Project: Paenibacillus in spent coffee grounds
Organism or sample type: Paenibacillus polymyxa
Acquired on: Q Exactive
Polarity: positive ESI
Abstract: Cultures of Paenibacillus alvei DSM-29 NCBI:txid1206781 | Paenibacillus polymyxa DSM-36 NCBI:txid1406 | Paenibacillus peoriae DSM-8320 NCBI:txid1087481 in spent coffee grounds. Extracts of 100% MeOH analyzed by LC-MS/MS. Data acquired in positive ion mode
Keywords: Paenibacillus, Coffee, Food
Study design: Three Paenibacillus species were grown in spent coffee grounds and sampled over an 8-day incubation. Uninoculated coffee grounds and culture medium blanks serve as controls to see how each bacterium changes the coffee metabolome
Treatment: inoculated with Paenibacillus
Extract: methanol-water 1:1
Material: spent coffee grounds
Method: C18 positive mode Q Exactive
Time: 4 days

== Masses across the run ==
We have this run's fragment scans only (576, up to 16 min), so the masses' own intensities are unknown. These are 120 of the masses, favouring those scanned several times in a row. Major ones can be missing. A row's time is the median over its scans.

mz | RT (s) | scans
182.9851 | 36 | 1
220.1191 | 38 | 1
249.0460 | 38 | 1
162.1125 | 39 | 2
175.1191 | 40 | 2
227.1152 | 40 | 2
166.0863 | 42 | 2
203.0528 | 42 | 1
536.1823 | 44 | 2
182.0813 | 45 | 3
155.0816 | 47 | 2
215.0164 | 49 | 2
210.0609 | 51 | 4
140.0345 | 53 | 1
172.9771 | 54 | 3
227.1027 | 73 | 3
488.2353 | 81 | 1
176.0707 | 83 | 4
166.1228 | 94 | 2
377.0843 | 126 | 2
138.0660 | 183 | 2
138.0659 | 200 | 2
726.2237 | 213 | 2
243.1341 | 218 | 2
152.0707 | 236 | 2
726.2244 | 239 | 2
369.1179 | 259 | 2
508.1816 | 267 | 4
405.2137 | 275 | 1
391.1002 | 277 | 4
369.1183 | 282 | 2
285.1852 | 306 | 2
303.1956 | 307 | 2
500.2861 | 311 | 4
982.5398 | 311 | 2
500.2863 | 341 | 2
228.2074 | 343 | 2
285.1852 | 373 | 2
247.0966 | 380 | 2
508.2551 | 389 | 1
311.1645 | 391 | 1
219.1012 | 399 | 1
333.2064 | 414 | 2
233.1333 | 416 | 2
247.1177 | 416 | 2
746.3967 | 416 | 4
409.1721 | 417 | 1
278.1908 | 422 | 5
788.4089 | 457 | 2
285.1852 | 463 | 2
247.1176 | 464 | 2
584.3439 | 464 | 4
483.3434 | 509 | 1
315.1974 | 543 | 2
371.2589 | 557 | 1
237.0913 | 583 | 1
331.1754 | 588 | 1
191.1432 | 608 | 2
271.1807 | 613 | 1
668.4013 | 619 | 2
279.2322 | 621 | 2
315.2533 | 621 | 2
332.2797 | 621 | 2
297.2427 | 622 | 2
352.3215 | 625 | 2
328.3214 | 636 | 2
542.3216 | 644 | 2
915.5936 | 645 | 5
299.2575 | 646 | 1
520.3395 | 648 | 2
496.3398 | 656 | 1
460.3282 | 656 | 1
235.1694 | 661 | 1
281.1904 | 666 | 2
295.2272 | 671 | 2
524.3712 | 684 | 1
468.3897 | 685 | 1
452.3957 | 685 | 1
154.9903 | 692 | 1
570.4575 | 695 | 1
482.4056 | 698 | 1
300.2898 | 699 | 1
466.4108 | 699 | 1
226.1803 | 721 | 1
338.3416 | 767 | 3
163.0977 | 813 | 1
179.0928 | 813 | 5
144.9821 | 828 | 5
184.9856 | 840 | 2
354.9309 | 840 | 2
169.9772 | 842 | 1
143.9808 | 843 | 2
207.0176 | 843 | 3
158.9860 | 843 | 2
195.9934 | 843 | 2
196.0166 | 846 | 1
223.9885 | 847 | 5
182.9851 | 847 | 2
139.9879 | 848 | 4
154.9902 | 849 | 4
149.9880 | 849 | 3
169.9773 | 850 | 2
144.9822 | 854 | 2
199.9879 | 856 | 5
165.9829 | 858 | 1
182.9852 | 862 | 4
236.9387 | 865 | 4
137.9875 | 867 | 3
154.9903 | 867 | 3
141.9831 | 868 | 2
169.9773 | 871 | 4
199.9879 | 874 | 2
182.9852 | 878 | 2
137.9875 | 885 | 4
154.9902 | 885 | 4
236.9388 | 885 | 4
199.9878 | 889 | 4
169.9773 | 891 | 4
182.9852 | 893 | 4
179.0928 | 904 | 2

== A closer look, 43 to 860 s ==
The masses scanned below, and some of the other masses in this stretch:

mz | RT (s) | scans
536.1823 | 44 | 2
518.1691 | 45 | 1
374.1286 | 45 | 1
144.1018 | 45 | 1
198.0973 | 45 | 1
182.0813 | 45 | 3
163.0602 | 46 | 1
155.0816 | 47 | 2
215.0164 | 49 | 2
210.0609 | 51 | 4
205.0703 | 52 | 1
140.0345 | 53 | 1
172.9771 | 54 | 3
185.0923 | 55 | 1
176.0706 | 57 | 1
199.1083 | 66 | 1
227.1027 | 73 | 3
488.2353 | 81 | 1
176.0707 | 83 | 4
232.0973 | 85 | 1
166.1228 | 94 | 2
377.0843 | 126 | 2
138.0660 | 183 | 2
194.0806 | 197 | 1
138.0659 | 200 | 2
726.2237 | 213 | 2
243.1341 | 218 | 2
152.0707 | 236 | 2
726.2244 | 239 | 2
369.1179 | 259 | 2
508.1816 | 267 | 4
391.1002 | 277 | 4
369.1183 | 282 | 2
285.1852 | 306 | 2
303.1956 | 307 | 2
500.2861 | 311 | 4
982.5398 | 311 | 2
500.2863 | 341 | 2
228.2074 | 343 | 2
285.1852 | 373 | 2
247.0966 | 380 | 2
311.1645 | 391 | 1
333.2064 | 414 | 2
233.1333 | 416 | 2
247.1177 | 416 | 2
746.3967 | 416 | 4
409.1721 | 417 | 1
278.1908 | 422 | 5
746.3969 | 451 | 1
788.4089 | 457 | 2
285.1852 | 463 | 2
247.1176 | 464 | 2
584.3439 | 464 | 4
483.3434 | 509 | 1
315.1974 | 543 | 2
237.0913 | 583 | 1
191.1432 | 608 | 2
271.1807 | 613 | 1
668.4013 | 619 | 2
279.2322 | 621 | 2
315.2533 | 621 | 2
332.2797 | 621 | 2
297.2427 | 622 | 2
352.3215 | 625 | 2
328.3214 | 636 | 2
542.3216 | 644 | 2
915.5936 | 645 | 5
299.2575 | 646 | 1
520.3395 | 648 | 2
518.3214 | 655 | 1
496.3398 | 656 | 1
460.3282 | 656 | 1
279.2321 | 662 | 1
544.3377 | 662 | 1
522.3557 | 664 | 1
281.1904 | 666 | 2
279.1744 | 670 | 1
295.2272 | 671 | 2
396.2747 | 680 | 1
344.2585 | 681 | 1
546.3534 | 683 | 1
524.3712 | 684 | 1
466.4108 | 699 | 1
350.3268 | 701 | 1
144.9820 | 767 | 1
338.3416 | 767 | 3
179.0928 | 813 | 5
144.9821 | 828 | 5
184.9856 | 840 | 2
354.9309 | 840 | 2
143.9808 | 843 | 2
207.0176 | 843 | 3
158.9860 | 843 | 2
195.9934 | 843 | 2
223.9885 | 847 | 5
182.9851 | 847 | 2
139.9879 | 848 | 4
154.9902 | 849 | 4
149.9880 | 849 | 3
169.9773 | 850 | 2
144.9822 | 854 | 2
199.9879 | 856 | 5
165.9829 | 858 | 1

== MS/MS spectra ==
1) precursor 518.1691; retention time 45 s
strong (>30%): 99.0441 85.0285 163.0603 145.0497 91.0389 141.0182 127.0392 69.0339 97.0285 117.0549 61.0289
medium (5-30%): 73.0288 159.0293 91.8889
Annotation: C18H32NO16+; most likely C18H28O16 as [M+NH4]+. No structure assigned. Confidence 0.98. Likely class: Organooxygen compounds.
Assigned peaks:
  m/z 61.0289 C2H5O2+
  m/z 69.0339 C4H5O+
  m/z 73.0288 C3H5O2+
  m/z 85.0285 C4H5O2+
  m/z 91.0389 C3H7O3+
  m/z 97.0285 C5H5O2+
  m/z 99.0441 C5H7O2+
  m/z 117.0549 C5H9O3+
  m/z 127.0392 C6H7O3+
  m/z 141.0182 C6H5O4+
  m/z 145.0497 C6H9O4+
  m/z 159.0293 C6H7O5+
  m/z 163.0603 C6H11O5+

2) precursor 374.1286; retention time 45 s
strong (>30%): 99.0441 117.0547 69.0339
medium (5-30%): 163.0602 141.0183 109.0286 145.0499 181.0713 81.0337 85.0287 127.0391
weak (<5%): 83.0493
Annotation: The ion is C12H24NO12+. Confidence 0.91.
Assigned peaks:
  m/z 69.0339 C4H5O+
  m/z 81.0337 C5H5O+
  m/z 83.0493 C5H7O+
  m/z 85.0287 C4H5O2+
  m/z 99.0441 C5H7O2+
  m/z 109.0286 C6H5O2+
  m/z 117.0547 C5H9O3+
  m/z 127.0391 C6H7O3+
  m/z 141.0183 C6H5O4+
  m/z 145.0499 C6H9O4+
  m/z 163.0602 C6H11O5+
  m/z 181.0713 C6H13O6+

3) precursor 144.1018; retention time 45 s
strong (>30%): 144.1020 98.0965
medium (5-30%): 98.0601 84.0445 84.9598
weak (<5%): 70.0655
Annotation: The ion is C7H14NO2+. Confidence 1.00.
Assigned peaks:
  m/z 70.0655 C4H8N+ (C3H6O2 lost)
  m/z 84.0445 C4H6NO+ (C3H8O lost)
  m/z 98.0601 C5H8NO+ (C2H6O lost)
  m/z 98.0965 C6H12N+ (CH2O2 lost)
  m/z 144.1020 C7H14NO2+ (precursor)

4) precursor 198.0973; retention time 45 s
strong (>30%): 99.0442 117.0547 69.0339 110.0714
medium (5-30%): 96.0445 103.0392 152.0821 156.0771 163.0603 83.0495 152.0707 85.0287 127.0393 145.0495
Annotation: The ion is C6H16NO6+. Confidence 0.99.
Assigned peaks:
  m/z 69.0339 C4H5O+
  m/z 83.0495 C5H7O+
  m/z 85.0287 C4H5O2+
  m/z 99.0442 C5H7O2+
  m/z 103.0392 C4H7O3+
  m/z 117.0547 C5H9O3+
  m/z 127.0393 C6H7O3+
  m/z 145.0495 C6H9O4+ (2 H2O + NH3 lost)
  m/z 163.0603 C6H11O5+ (H2O + NH3 lost)

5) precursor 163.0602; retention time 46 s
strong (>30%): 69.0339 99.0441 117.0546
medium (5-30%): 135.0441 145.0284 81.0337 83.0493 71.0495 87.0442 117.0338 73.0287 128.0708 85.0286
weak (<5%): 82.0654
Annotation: The ion is C6H11O5+. Confidence 1.00.
Assigned peaks:
  m/z 69.0339 C4H5O+ (C2H6O4 lost)
  m/z 71.0495 C4H7O+ (C2H4O4 lost)
  m/z 73.0287 C3H5O2+ (C3H6O3 lost)
  m/z 81.0337 C5H5O+
  m/z 83.0493 C5H7O+ (CH4O4 lost)
  m/z 85.0286 C4H5O2+ (C2H6O3 lost)
  m/z 87.0442 C4H7O2+ (C2H4O3 lost)
  m/z 99.0441 C5H7O2+ (CH2O2 + H2O lost)
  m/z 117.0546 C5H9O3+ (CH2O2 lost)

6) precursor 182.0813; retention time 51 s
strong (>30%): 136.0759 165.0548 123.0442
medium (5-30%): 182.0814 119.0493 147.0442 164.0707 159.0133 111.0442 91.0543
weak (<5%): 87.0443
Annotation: [M+H]+ of Tyrosine (C9H11NO3); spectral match. C(c1ccc(O)cc1)C(N)C(=O)O No standard was run, so an isomer is possible. Belongs to Carboxylic acids and derivatives.
Assigned peaks:
  m/z 91.0543 C7H7+ (C2H5NO3 lost)
  m/z 119.0493 C8H7O+ (CH5NO2 lost)
  m/z 123.0442 C7H7O2+ (C2H5NO lost)
  m/z 136.0759 C8H10NO+ (CH2O2 lost)
  m/z 147.0442 C9H7O2+ (H2O + NH3 lost)
  m/z 165.0548 C9H9O3+ (NH3 lost)
  m/z 182.0814 C9H12NO3+ (precursor)

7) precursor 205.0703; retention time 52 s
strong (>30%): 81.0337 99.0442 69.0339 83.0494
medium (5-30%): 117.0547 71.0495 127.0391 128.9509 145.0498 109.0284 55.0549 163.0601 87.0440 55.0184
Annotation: C8H13O6+; most likely C8H12O6 as [M+H]+. No structure assigned. Confidence 0.86.
Assigned peaks:
  m/z 55.0184 C3H3O+
  m/z 55.0549 C4H7+
  m/z 69.0339 C4H5O+
  m/z 71.0495 C4H7O+
  m/z 81.0337 C5H5O+
  m/z 83.0494 C5H7O+
  m/z 87.0440 C4H7O2+
  m/z 99.0442 C5H7O2+
  m/z 109.0284 C6H5O2+
  m/z 117.0547 C5H9O3+ (C3H4O3 lost)
  m/z 127.0391 C6H7O3+ (C2H6O3 lost)
  m/z 145.0498 C6H9O4+ (C2H4O2 lost)
  m/z 163.0601 C6H11O5+ (C2H2O lost)

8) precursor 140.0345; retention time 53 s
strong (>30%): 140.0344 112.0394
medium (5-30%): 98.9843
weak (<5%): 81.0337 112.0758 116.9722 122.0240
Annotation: C6H6NO3+; most likely C6H5NO3 as [M+H]+. No structure assigned. Confidence 0.92.
Assigned peaks:
  m/z 81.0337 C5H5O+ (CHNO2 lost)
  m/z 112.0394 C5H6NO2+ (CO lost)
  m/z 122.0240 C6H4NO2+ (H2O lost)
  m/z 140.0344 C6H6NO3+ (precursor)
Chance of each structure for C6H5NO3 [M+H]+:
  5-Hydroxypicolinic acid, O=C(O)c1ccc(O)cn1 (0.07)
  3-hydroxypicolinic acid, O=C(O)c1ncccc1O (0.04)
  3-hydroxy-4-oxo-1H-pyridine-2-carbaldehyde, O=Cc1[nH]ccc(=O)c1O (0.03)
  other (0.86)

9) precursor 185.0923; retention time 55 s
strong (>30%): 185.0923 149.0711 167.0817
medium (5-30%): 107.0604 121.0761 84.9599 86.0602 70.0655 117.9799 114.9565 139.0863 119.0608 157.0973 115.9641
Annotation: C8H13N2O3+; most likely C8H12N2O3 as [M+H]+. No structure assigned. Confidence 0.95.
Assigned peaks:
  m/z 70.0655 C4H8N+
  m/z 86.0602 C4H8NO+ (C4H5NO2 lost)
  m/z 107.0604 C6H7N2+ (C2H6O3 lost)
  m/z 119.0608 C7H7N2+
  m/z 121.0761 C7H9N2+ (CH2O2 + H2O lost)
  m/z 139.0863 C7H11N2O+ (CH2O2 lost)
  m/z 149.0711 C8H9N2O+ (2 H2O lost)
  m/z 157.0973 C7H13N2O2+ (CO lost)
  m/z 167.0817 C8H11N2O2+ (H2O lost)
  m/z 185.0923 C8H13N2O3+ (precursor)
Chance of each structure for C8H12N2O3 [M+H]+:
  4-pyrazin-2-ylbutane-1,2,3-triol, OCC(O)C(O)Cc1cnccn1 (0.40)
  3-[3-(hydroxymethyl)pyrazin-2-yl]propane-1,2-diol, OCc1nccnc1CC(O)CO (0.08)
  3-[5-(hydroxymethyl)pyrazin-2-yl]propane-1,2-diol, OCc1cnc(CC(O)CO)cn1 (0.04)
  other (0.48)

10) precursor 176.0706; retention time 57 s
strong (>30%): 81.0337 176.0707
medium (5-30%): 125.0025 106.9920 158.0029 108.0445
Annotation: The ion is C10H10NO2+. Confidence 1.00.
Assigned peaks:
  m/z 81.0337 C5H5O+ (C5H5NO lost)
  m/z 108.0445 C6H6NO+ (C4H4O lost)
  m/z 176.0707 C10H10NO2+ (precursor)

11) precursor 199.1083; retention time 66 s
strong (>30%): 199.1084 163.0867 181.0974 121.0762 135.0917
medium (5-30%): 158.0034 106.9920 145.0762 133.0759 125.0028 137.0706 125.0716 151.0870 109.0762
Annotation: C9H15N2O3+; most likely C9H14N2O3 as [M+H]+. No structure assigned. Confidence 0.97. Likely class: Diazines.
Assigned peaks:
  m/z 109.0762 C6H9N2+ (C3H6O3 lost)
  m/z 121.0762 C7H9N2+ (C2H6O3 lost)
  m/z 125.0716 C6H9N2O+ (C3H6O2 lost)
  m/z 133.0759 C8H9N2+
  m/z 135.0917 C8H11N2+ (CH2O2 + H2O lost)
  m/z 137.0706 C7H9N2O+ (C2H6O2 lost)
  m/z 145.0762 C9H9N2+ (3 H2O lost)
  m/z 151.0870 C8H11N2O+ (CH4O2 lost)
  m/z 163.0867 C9H11N2O+ (2 H2O lost)
  m/z 181.0974 C9H13N2O2+ (H2O lost)
  m/z 199.1084 C9H15N2O3+ (precursor)
Chance of each structure for C9H14N2O3 [M+H]+:
  2-Methyl-3-(2',3',4'-trihydroxybutyl)pyrazine, Cc1nccnc1CC(O)C(O)CO (0.26)
  4-(6-methylpyrazin-2-yl)butane-1,2,3-triol, Cc1cncc(CC(O)C(O)CO)n1 (0.22)
  other (0.52)

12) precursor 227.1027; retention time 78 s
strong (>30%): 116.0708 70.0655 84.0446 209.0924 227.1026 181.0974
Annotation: Putatively PyroGlu-Pro (C10H14N2O4, [M+H]+): O=C1CCC(C(=O)N2CCCC2C(=O)O)N1. (Carboxylic acids and derivatives).
Assigned peaks:
  m/z 70.0655 C4H8N+ pyrrolinium (proline/pyrrolidine immonium)
  m/z 84.0446 C4H6NO+ (*C1CCC(=O)N1)
  m/z 116.0708 C5H10NO2+
  m/z 181.0974 C9H13N2O2+ (CH2O2 lost)
  m/z 209.0924 C10H13N2O3+ (H2O lost)
  m/z 227.1026 C10H15N2O4+ (precursor)

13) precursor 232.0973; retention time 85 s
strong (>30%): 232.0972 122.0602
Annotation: Best ion formula, uncertain: C13H14NO3+. Confidence 0.82.
Assigned peaks:
  m/z 122.0602 C7H8NO+
  m/z 232.0972 C13H14NO3+ (precursor)
Chance of each structure for C13H13NO3 [M+H]+:
  2-amino-4-[(3-hydroxyphenoxy)methyl]phenol, Nc1cc(COc2cccc(O)c2)ccc1O (0.11)
  other (0.89)

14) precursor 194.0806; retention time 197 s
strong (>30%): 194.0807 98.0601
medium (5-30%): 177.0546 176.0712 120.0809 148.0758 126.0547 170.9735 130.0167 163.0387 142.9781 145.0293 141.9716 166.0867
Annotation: Tentatively 1-[2-(furan-2-yl)-2-oxoethyl]pyrrolidin-2-one, O=C(CN1CCCC1=O)c1ccco1 (C10H11NO3, [M+H]+). Confidence 0.61.
Assigned peaks:
  m/z 98.0601 C5H8NO+ (C5H4O2 lost)
  m/z 120.0809 C8H10N+ (C2H2O3 lost)
  m/z 126.0547 C6H8NO2+ (C4H4O lost)
  m/z 145.0293 C9H5O2+
  m/z 148.0758 C9H10NO+ (CH2O2 lost)
  m/z 163.0387 C9H7O3+ (CH5N lost)
  m/z 166.0867 C9H12NO2+ (CO lost)
  m/z 176.0712 C10H10NO2+ (H2O lost)
  m/z 177.0546 C10H9O3+ (NH3 lost)
  m/z 194.0807 C10H12NO3+ (precursor)
Chance of each structure for C10H11NO3 [M+H]+:
  1-[2-(furan-2-yl)-2-oxoethyl]pyrrolidin-2-one, O=C(CN1CCCC1=O)c1ccco1 (0.61)
  other (0.39)

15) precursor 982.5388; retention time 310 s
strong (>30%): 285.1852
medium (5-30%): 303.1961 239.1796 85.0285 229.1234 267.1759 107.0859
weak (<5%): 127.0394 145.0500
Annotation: Fragments with one fitting formula: 107.0859 C8H11+, 85.0285 C4H5O2+. No confident formula. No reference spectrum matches.

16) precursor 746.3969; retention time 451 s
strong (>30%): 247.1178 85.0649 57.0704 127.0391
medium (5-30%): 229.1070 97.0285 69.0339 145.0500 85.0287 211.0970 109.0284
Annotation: C36H60NO15+; most likely C36H56O15 as [M+NH4]+. No structure assigned. Confidence 1.00. Likely class: Prenol lipids.
Assigned peaks:
  m/z 57.0704 C4H9+
  m/z 69.0339 C4H5O+
  m/z 85.0287 C4H5O2+
  m/z 85.0649 C5H9O+
  m/z 97.0285 C5H5O2+
  m/z 109.0284 C6H5O2+
  m/z 127.0391 C6H7O3+
  m/z 145.0500 C6H9O4+
  m/z 211.0970 C11H15O4+
  m/z 229.1070 C11H17O5+
  m/z 247.1178 C11H19O6+
Chance of each structure for C36H56O15 [M+NH4]+:
  C=C1C2CCC3C4(C)CC(OC5OC(CO)C(O)C(OC6OC(CO)C(O)C(O)C6O)C5OC(=O)CC(C)C)CC(C(=O)O)C4CCC3(C2)C1O (0.17)
  C=C1C2CCC3C4(C)CC(OC5OC(CO)C(OC6OC(CO)C(O)C(O)C6O)C(O)C5OC(=O)CC(C)C)CC(C(=O)O)C4CCC3(C2)C1O (0.10)
  other (0.73)

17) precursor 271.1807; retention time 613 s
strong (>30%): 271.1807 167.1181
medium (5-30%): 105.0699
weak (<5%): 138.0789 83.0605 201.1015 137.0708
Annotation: C17H23N2O+; most likely C17H22N2O as [M+H]+. No structure assigned. Confidence 0.90.
Assigned peaks:
  m/z 83.0605 C4H7N2+
  m/z 105.0699 C8H9+
  m/z 137.0708 C7H9N2O+
  m/z 167.1181 C9H15N2O+
  m/z 201.1015 C12H13N2O+ (C5H10 lost)
  m/z 271.1807 C17H23N2O+ (precursor)

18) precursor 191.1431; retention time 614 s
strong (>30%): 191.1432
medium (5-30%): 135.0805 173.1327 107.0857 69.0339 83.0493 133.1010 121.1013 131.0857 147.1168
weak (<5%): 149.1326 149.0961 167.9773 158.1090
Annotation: C13H19O+; most likely C13H18O as [M+H]+. No structure assigned. Confidence 0.74. Likely class: Organooxygen compounds.
Assigned peaks:
  m/z 69.0339 C4H5O+
  m/z 83.0493 C5H7O+
  m/z 107.0857 C8H11+ (C5H8O lost)
  m/z 121.1013 C9H13+ (C4H6O lost)
  m/z 131.0857 C10H11+ (C3H8O lost)
  m/z 133.1010 C10H13+ (C3H6O lost)
  m/z 135.0805 C9H11O+ (C4H8 lost)
  m/z 147.1168 C11H15+ (C2H4O lost)
  m/z 149.0961 C10H13O+ (C3H6 lost)
  m/z 149.1326 C11H17+ (C2H2O lost)
  m/z 158.1090 C12H14+•
  m/z 173.1327 C13H17+ (H2O lost)
  m/z 191.1432 C13H19O+ (precursor)
Chance of each structure for C13H18O [M+H]+:
  4-[(E)-but-2-enylidene]-3,5,5-trimethylcyclohex-2-en-1-one, CC=CC=C1C(C)=CC(=O)CC1(C)C (0.28)
  Damascenone, CC=CC(=O)C1=C(C)C=CCC1(C)C (0.26)
  1,5,9-trimethylbicyclo[4.3.1]deca-4,8-dien-3-one, CC1=CC(=O)CC2(C)CC1CC=C2C (0.04)
  4,8,8a-trimethyl-1,4a,5,6-tetrahydronaphthalen-2-one, CC1=CC(=O)CC2(C)C(C)=CCCC12 (0.04)
  5,5,7-trimethyl-3,4,4a,6-tetrahydronaphthalen-2-one, CC1=CC2=CC(=O)CCC2C(C)(C)C1 (0.03)
  other (0.35)

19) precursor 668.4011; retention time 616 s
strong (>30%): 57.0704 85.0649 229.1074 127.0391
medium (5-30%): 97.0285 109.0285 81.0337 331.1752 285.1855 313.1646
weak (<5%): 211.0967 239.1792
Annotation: C35H58NO11+; most likely C35H54O11 as [M+NH4]+. No structure assigned. Confidence 0.98. Likely class: Prenol lipids.
Assigned peaks:
  m/z 57.0704 C4H9+
  m/z 81.0337 C5H5O+
  m/z 85.0649 C5H9O+
  m/z 97.0285 C5H5O2+
  m/z 109.0285 C6H5O2+
  m/z 127.0391 C6H7O3+
  m/z 211.0967 C11H15O4+
  m/z 229.1074 C11H17O5+
  m/z 239.1792 C18H23+
  m/z 285.1855 C19H25O2+
  m/z 313.1646 C16H25O6+
  m/z 331.1752 C16H27O7+
Chance of each structure for C35H54O11 [M+NH4]+:
  C=C1C2CCC3C4(C)CC(OC5OC(CO)C(O)C(OC(=O)CC(C)C)C5OC(=O)CC(C)C)CC(C(=O)O)C4CCC3(C2)C1O (in silico) (0.16)
  other (0.84)

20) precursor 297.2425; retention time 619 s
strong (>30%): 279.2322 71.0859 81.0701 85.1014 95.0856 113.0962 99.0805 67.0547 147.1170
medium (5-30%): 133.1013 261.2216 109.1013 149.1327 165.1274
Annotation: The ion is C18H33O3+. Confidence 1.00.
Assigned peaks:
  m/z 67.0547 C5H7+
  m/z 71.0859 C5H11+
  m/z 81.0701 C6H9+
  m/z 85.1014 C6H13+
  m/z 95.0856 C7H11+
  m/z 99.0805 C6H11O+
  m/z 109.1013 C8H13+
  m/z 113.0962 C7H13O+
  m/z 133.1013 C10H13+
  m/z 147.1170 C11H15+
  m/z 149.1327 C11H17+
  m/z 165.1274 C11H17O+
  m/z 261.2216 C18H29O+ (2 H2O lost)
  m/z 279.2322 C18H31O2+ (H2O lost)

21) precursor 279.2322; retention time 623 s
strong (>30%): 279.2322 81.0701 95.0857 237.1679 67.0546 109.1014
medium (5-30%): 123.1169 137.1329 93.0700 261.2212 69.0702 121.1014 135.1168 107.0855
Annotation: The ion is C18H31O2+. Confidence 1.00. Likely class: Fatty Acyls. Possibly formed in the source.
Assigned peaks:
  m/z 67.0546 C5H7+
  m/z 69.0702 C5H9+
  m/z 81.0701 C6H9+
  m/z 93.0700 C7H9+
  m/z 95.0857 C7H11+
  m/z 107.0855 C8H11+
  m/z 109.1014 C8H13+
  m/z 121.1014 C9H13+
  m/z 123.1169 C9H15+
  m/z 135.1168 C10H15+
  m/z 137.1329 C10H17+
  m/z 261.2212 C18H29O+ (H2O lost)
  m/z 279.2322 C18H31O2+ (precursor)

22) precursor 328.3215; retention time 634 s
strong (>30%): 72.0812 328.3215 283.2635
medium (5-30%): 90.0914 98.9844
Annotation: C20H42NO2+; most likely C20H41NO2 as [M+H]+. No structure assigned. Confidence 0.96.
Assigned peaks:
  m/z 72.0812 C4H10N+
  m/z 90.0914 C4H12NO+
  m/z 283.2635 C18H35O2+ (C2H7N lost)
  m/z 328.3215 C20H42NO2+ (precursor)
Chance of each structure for C20H41NO2 [M+H]+:
  2-(dimethylamino)ethyl hexadecanoate, CCCCCCCCCCCCCCCC(=O)OCCN(C)C (0.16)
  1-(dimethylamino)ethyl hexadecanoate, CCCCCCCCCCCCCCCC(=O)OC(C)N(C)C (0.09)
  other (0.75)

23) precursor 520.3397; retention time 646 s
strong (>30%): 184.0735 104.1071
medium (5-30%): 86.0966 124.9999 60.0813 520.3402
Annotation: Fragments are those of a lysophosphatidylcholine. Mass fits LPC 18:2, C26H50NO7P, as [M+H]+. The chain is known only by its carbons and double bonds.
Assigned peaks:
  m/z 60.0813 C3H10N+
  m/z 86.0966 C5H12N+
  m/z 104.1071 C5H14NO+
  m/z 124.9999 C2H6O4P+
  m/z 184.0735 C5H15NO4P+
  m/z 520.3402 C26H51NO7P+ (precursor)

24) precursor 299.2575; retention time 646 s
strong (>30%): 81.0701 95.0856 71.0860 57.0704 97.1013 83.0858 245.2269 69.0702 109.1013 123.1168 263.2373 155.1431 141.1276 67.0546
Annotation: C18H35O3+; most likely C18H34O3 as [M+H]+. No structure assigned. Confidence 0.84. Likely class: Fatty Acyls.
Assigned peaks:
  m/z 57.0704 C4H9+
  m/z 67.0546 C5H7+
  m/z 69.0702 C5H9+
  m/z 71.0860 C5H11+
  m/z 81.0701 C6H9+
  m/z 83.0858 C6H11+
  m/z 95.0856 C7H11+
  m/z 97.1013 C7H13+
  m/z 109.1013 C8H13+
  m/z 123.1168 C9H15+
  m/z 141.1276 C9H17O+
  m/z 155.1431 C10H19O+
  m/z 245.2269 C18H29+ (3 H2O lost)
  m/z 263.2373 C18H31O+ (2 H2O lost)
Chance of each structure for C18H34O3 [M+H]+:
  9-Oxooctadecanoic acid, CCCCCCCCCC(=O)CCCCCCCC(=O)O (0.46)
  10-Oxooctadecanoic acid, CCCCCCCCC(=O)CCCCCCCCC(=O)O (0.05)
  FA 18:1+1O, CCCCCCCCC1OC1CCCCCCCC(=O)O (0.04)
  other (0.45)

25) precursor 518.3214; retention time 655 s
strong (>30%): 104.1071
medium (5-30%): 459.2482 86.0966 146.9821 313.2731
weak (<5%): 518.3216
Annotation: LPC 16:0, C24H50NO7P, [M+Na]+ (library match). (lysophosphatidylcholine).
Assigned peaks:
  m/z 86.0966 C5H12N+
  m/z 104.1071 C5H14NO+
  m/z 146.9821 C2H5NaO4P+
  m/z 313.2731 C19H37O3+
  m/z 459.2482 C21H41NaO7P+ (C3H9N lost)
  m/z 518.3216 C24H50NNaO7P+ (precursor)

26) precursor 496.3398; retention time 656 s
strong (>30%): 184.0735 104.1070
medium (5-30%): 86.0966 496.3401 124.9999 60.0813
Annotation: Comes out with scan 25, and the two masses fit one molecule, C24H50NO7P, as [M+Na]+ there and [M+H]+ here. Fragments are those of a lysophosphatidylcholine. Mass fits LPC 16:0, C24H50NO7P, as [M+H]+. The spectrum gives chain length, not branching or attachment site.
Assigned peaks:
  m/z 60.0813 C3H10N+
  m/z 86.0966 C5H12N+
  m/z 104.1070 C5H14NO+
  m/z 124.9999 C2H6O4P+
  m/z 184.0735 C5H15NO4P+
  m/z 496.3401 C24H51NO7P+ (precursor)

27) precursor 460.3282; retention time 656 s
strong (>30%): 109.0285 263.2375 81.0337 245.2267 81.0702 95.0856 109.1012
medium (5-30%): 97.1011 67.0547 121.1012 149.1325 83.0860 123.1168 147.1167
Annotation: C24H46NO7+; most likely C24H42O7 as [M+NH4]+. No structure assigned. Confidence 0.93.
Assigned peaks:
  m/z 67.0547 C5H7+
  m/z 81.0337 C5H5O+
  m/z 81.0702 C6H9+
  m/z 83.0860 C6H11+
  m/z 95.0856 C7H11+
  m/z 97.1011 C7H13+
  m/z 109.0285 C6H5O2+
  m/z 109.1012 C8H13+
  m/z 121.1012 C9H13+
  m/z 123.1168 C9H15+
  m/z 147.1167 C11H15+
  m/z 149.1325 C11H17+
  m/z 245.2267 C18H29+
  m/z 263.2375 C18H31O+

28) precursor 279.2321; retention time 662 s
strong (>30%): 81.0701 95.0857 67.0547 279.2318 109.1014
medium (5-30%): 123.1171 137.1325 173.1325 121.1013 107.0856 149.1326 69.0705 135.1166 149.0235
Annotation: The ion is C18H31O2+. Confidence 1.00. Likely class: Fatty Acyls.
Assigned peaks:
  m/z 67.0547 C5H7+
  m/z 69.0705 C5H9+
  m/z 81.0701 C6H9+
  m/z 95.0857 C7H11+
  m/z 107.0856 C8H11+
  m/z 109.1014 C8H13+
  m/z 121.1013 C9H13+
  m/z 123.1171 C9H15+
  m/z 135.1166 C10H15+
  m/z 137.1325 C10H17+
  m/z 149.1326 C11H17+
  m/z 279.2318 C18H31O2+ (precursor)

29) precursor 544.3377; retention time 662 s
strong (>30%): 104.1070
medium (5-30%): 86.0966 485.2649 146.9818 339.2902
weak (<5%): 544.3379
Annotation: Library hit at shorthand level: LPC 18:1 | C26H52NO7P | [M+Na]+.
Assigned peaks:
  m/z 86.0966 C5H12N+
  m/z 104.1070 C5H14NO+
  m/z 146.9818 C2H5NaO4P+
  m/z 339.2902 C21H39O3+
  m/z 485.2649 C23H43NaO7P+ (C3H9N lost)
  m/z 544.3379 C26H52NNaO7P+ (precursor)

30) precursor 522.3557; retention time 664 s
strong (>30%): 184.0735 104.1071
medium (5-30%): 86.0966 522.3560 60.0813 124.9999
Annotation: Elutes with scan 29, and together they fit one molecule, C26H52NO7P, as [M+Na]+ there and [M+H]+ here. Level 3: LPC 18:1 | C26H52NO7P | [M+H]+.
Assigned peaks:
  m/z 60.0813 C3H10N+
  m/z 86.0966 C5H12N+
  m/z 104.1071 C5H14NO+
  m/z 124.9999 C2H6O4P+
  m/z 184.0735 C5H15NO4P+
  m/z 522.3560 C26H53NO7P+ (precursor)

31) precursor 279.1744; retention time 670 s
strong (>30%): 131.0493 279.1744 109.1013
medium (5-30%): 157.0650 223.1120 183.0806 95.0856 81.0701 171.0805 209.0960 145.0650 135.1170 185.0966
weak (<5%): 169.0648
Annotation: The ion is C20H23O+. Confidence 0.91.
Assigned peaks:
  m/z 81.0701 C6H9+
  m/z 95.0856 C7H11+
  m/z 109.1013 C8H13+
  m/z 131.0493 C9H7O+
  m/z 135.1170 C10H15+
  m/z 145.0650 C10H9O+
  m/z 157.0650 C11H9O+
  m/z 169.0648 C12H9O+
  m/z 171.0805 C12H11O+
  m/z 183.0806 C13H11O+ (C7H12 lost)
  m/z 185.0966 C13H13O+ (C7H10 lost)
  m/z 209.0960 C15H13O+ (C5H10 lost)
  m/z 223.1120 C16H15O+ (C4H8 lost)
  m/z 279.1744 C20H23O+ (precursor)

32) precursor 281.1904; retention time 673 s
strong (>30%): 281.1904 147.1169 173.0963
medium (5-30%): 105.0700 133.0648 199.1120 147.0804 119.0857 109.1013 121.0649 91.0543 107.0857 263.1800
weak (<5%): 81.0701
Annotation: The ion is C20H25O+. Confidence 0.99.
Assigned peaks:
  m/z 81.0701 C6H9+
  m/z 91.0543 C7H7+
  m/z 105.0700 C8H9+
  m/z 107.0857 C8H11+
  m/z 109.1013 C8H13+
  m/z 119.0857 C9H11+
  m/z 121.0649 C8H9O+
  m/z 133.0648 C9H9O+
  m/z 147.0804 C10H11O+
  m/z 147.1169 C11H15+
  m/z 173.0963 C12H13O+
  m/z 199.1120 C14H15O+ (C6H10 lost)
  m/z 263.1800 C20H23+ (H2O lost)
  m/z 281.1904 C20H25O+ (precursor)

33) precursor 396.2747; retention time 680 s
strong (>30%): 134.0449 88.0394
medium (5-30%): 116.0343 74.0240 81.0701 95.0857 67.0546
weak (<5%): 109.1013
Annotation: C22H38NO5+; most likely C22H37NO5 as [M+H]+. No structure assigned. Confidence 0.98. Likely class: Carboxylic acids and derivatives.
Assigned peaks:
  m/z 67.0546 C5H7+
  m/z 74.0240 C2H4NO2+
  m/z 81.0701 C6H9+
  m/z 88.0394 C3H6NO2+
  m/z 95.0857 C7H11+
  m/z 109.1013 C8H13+
  m/z 116.0343 C4H6NO3+
  m/z 134.0449 C4H8NO4+

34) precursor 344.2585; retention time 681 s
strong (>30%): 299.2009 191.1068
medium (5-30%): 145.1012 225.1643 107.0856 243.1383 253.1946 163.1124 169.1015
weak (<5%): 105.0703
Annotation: The ion is C22H34NO2+. Confidence 0.99.
Assigned peaks:
  m/z 105.0703 C8H9+
  m/z 107.0856 C8H11+
  m/z 145.1012 C11H13+
  m/z 163.1124 C11H15O+
  m/z 169.1015 C13H13+
  m/z 191.1068 C12H15O2+
  m/z 225.1643 C17H21+
  m/z 243.1383 C16H19O2+
  m/z 253.1946 C19H25+ (C3H9NO2 lost)
  m/z 299.2009 C20H27O2+ (C2H7N lost)

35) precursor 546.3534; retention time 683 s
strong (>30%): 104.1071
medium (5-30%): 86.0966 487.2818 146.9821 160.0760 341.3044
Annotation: C26H54NO7P, seen as [M+Na]+: LPC 18:0. The spectrum gives chain length, not branching or attachment site. Belongs to lysophosphatidylcholine.
Assigned peaks:
  m/z 86.0966 C5H12N+
  m/z 104.1071 C5H14NO+
  m/z 146.9821 C2H5NaO4P+
  m/z 341.3044 C21H41O3+
  m/z 487.2818 C23H45NaO7P+ (C3H9N lost)

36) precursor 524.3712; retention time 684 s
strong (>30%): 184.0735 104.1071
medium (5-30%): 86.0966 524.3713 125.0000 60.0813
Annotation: Comes out with scan 35, and the two masses fit one molecule, C26H54NO7P, as [M+Na]+ there and [M+H]+ here. Lipid: LPC 18:0 (C26H54NO7P, [M+H]+). The spectrum gives chain length, not branching or attachment site.
Assigned peaks:
  m/z 60.0813 C3H10N+
  m/z 86.0966 C5H12N+
  m/z 104.1071 C5H14NO+
  m/z 125.0000 C2H6O4P+
  m/z 184.0735 C5H15NO4P+
  m/z 524.3713 C26H55NO7P+ (precursor)

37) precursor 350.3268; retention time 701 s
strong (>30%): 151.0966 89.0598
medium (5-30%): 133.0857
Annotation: [M+NH4]+ of C19H40O4; a weak lead is 2-[2-(2-tridecoxyethoxy)ethoxy]ethanol, CCCCCCCCCCCCCOCCOCCOCCO or something close to it. Confidence 0.50. Likely class: Organooxygen compounds.
Assigned peaks:
  m/z 151.0966 C6H15O4+

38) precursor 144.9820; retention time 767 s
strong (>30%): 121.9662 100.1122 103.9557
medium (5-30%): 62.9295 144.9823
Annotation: Likely inorganic or metal-containing ion. Confidence 0.80.

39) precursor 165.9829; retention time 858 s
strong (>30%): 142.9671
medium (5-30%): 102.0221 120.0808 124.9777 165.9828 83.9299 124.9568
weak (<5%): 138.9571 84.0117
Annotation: Reads as iron adduct ion (FeC5H6N2O+). Confidence 0.97.

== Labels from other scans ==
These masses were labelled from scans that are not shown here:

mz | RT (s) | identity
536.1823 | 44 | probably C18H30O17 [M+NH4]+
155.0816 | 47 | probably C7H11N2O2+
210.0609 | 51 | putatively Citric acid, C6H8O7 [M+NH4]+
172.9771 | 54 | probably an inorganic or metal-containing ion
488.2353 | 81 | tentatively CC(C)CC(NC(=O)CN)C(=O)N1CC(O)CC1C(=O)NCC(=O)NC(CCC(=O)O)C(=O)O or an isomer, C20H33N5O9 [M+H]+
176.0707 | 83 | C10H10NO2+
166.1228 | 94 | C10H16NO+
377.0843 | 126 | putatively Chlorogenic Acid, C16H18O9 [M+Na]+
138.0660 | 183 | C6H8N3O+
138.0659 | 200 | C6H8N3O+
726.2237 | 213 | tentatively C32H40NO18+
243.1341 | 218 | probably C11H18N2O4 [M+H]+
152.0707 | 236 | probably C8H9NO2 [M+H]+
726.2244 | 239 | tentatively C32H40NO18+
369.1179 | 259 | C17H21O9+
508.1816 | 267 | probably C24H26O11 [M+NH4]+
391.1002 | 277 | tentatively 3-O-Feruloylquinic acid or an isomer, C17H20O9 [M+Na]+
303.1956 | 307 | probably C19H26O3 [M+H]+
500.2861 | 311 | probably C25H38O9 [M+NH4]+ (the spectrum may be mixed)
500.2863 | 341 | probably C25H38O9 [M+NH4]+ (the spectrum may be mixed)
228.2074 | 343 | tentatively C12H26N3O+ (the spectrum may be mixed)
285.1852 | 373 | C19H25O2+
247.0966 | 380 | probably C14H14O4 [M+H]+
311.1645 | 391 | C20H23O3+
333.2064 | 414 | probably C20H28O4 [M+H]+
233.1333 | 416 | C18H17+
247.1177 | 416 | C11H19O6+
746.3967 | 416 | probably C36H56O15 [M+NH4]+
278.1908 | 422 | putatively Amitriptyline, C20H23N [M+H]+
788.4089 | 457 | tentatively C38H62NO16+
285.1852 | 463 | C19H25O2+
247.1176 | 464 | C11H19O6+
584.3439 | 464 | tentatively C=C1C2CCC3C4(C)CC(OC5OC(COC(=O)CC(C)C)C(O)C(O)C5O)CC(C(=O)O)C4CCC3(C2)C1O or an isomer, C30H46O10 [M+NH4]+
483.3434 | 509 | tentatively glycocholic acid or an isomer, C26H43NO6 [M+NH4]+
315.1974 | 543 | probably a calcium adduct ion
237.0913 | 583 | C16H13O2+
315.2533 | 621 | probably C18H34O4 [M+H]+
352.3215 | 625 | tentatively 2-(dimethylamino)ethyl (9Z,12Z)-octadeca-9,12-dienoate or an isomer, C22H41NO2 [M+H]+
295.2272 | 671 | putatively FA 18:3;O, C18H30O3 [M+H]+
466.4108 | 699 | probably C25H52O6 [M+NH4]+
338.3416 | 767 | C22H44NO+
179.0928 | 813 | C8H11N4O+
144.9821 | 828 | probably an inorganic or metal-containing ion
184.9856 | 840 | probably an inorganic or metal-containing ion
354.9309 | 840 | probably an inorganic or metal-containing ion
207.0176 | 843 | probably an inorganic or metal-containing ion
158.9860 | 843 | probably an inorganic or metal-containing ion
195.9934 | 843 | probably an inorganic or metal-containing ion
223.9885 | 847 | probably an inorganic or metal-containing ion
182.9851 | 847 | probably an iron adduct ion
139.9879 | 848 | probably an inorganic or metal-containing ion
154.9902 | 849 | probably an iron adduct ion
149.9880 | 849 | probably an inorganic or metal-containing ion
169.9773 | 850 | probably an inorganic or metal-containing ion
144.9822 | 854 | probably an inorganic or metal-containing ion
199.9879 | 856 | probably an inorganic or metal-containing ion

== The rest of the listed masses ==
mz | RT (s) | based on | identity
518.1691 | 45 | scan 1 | probably C18H28O16 [M+NH4]+
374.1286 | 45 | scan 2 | C12H24NO12+
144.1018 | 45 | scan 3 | C7H14NO2+
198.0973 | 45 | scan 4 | C6H16NO6+
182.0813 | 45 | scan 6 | putatively Tyrosine, C9H11NO3 [M+H]+
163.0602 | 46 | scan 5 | C6H11O5+
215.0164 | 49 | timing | probably [M+Na]+ of the molecule that gives 210.0609 (putatively Citric acid)
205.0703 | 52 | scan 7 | probably C8H12O6 [M+H]+
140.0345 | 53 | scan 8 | probably C6H5NO3 [M+H]+
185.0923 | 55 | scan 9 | probably C8H12N2O3 [M+H]+
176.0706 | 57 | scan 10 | C10H10NO2+
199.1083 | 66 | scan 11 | probably C9H14N2O3 [M+H]+
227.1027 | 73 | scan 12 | putatively PyroGlu-Pro, C10H14N2O4 [M+H]+
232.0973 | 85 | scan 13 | tentatively C13H14NO3+
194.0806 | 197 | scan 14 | tentatively 1-[2-(furan-2-yl)-2-oxoethyl]pyrrolidin-2-one, C10H11NO3 [M+H]+
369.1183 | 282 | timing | probably [M+H]+ of the molecule that gives 391.1002 (tentatively 3-O-Feruloylquinic acid or an isomer)
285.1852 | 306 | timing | probably [M+H-H2O]+ of the molecule that gives 303.1956 (C19H26O3)
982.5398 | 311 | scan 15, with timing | probably [2M+NH4]+ of the molecule that gives 500.2861 (C25H38O9)
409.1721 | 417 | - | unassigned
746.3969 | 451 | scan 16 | probably C36H56O15 [M+NH4]+
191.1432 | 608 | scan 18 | probably C13H18O [M+H]+
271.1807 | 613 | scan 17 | probably C17H22N2O [M+H]+
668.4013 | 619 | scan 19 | probably C35H54O11 [M+NH4]+
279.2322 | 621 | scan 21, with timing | probably [M+H-2H2O]+ of the molecule that gives 315.2533 (C18H34O4)
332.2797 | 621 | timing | probably [M+NH4]+ of the molecule that gives 315.2533 (C18H34O4)
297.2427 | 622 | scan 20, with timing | probably [M+H-H2O]+ of the molecule that gives 315.2533 (C18H34O4)
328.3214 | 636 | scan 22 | probably C20H41NO2 [M+H]+
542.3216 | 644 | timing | probably [M+Na]+ of the molecule that gives 520.3395 (LPC 18:2)
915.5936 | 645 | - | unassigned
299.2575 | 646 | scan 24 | probably C18H34O3 [M+H]+
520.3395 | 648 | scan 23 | LPC 18:2, C26H50NO7P [M+H]+
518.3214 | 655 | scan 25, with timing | probably [M+Na]+ of the molecule that gives 496.3398 (LPC 16:0)
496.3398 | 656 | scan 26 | LPC 16:0, C24H50NO7P [M+H]+
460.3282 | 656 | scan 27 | probably C24H42O7 [M+NH4]+
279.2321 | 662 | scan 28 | C18H31O2+
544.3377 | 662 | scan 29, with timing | probably [M+Na]+ of the molecule that gives 522.3557 (LPC 18:1)
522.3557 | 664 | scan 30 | LPC 18:1, C26H52NO7P [M+H]+
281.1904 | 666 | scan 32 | C20H25O+
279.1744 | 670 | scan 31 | C20H23O+
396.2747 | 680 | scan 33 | probably C22H37NO5 [M+H]+
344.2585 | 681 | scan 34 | C22H34NO2+
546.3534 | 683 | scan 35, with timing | probably [M+Na]+ of the molecule that gives 524.3712 (LPC 18:0)
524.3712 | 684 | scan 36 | LPC 18:0, C26H54NO7P [M+H]+
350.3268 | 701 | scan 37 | tentatively 2-[2-(2-tridecoxyethoxy)ethoxy]ethanol or an isomer, C19H40O4 [M+NH4]+, usually a lab contaminant
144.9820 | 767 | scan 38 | probably an inorganic or metal-containing ion
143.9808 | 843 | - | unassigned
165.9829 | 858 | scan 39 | probably an iron adduct ion

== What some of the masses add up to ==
- At 51 s, 2 masses probably come from one molecule, putatively Citric acid (C6H8O7): 210.0609 [M+NH4]+ and 215.0164 [M+Na]+.
- At 277 s, 2 masses probably come from one molecule, tentatively 3-O-Feruloylquinic acid or an isomer (C17H20O9): 391.1002 [M+Na]+ and 369.1183 [M+H]+.
- At 307 s, 2 masses probably come from one molecule, C19H26O3: 303.1956 [M+H]+ and 285.1852 [M+H-H2O]+.
- At 311 s, 2 masses probably come from one molecule, C25H38O9: 500.2861 [M+NH4]+ and 982.5398 [2M+NH4]+.
- At 621 s, 4 masses probably come from one molecule, C18H34O4: 315.2533 [M+H]+, 332.2797 [M+NH4]+, 297.2427 [M+H-H2O]+ and 279.2322 [M+H-2H2O]+.
- At 648 s, 2 masses probably come from one molecule, LPC 18:2 (C26H50NO7P): 520.3395 [M+H]+ and 542.3216 [M+Na]+.
- At 656 s, 2 masses probably come from one molecule, LPC 16:0 (C24H50NO7P): 496.3398 [M+H]+ and 518.3214 [M+Na]+.
- At 664 s, 2 masses probably come from one molecule, LPC 18:1 (C26H52NO7P): 522.3557 [M+H]+ and 544.3377 [M+Na]+.
- At 684 s, 2 masses probably come from one molecule, LPC 18:0 (C26H54NO7P): 524.3712 [M+H]+ and 546.3534 [M+Na]+.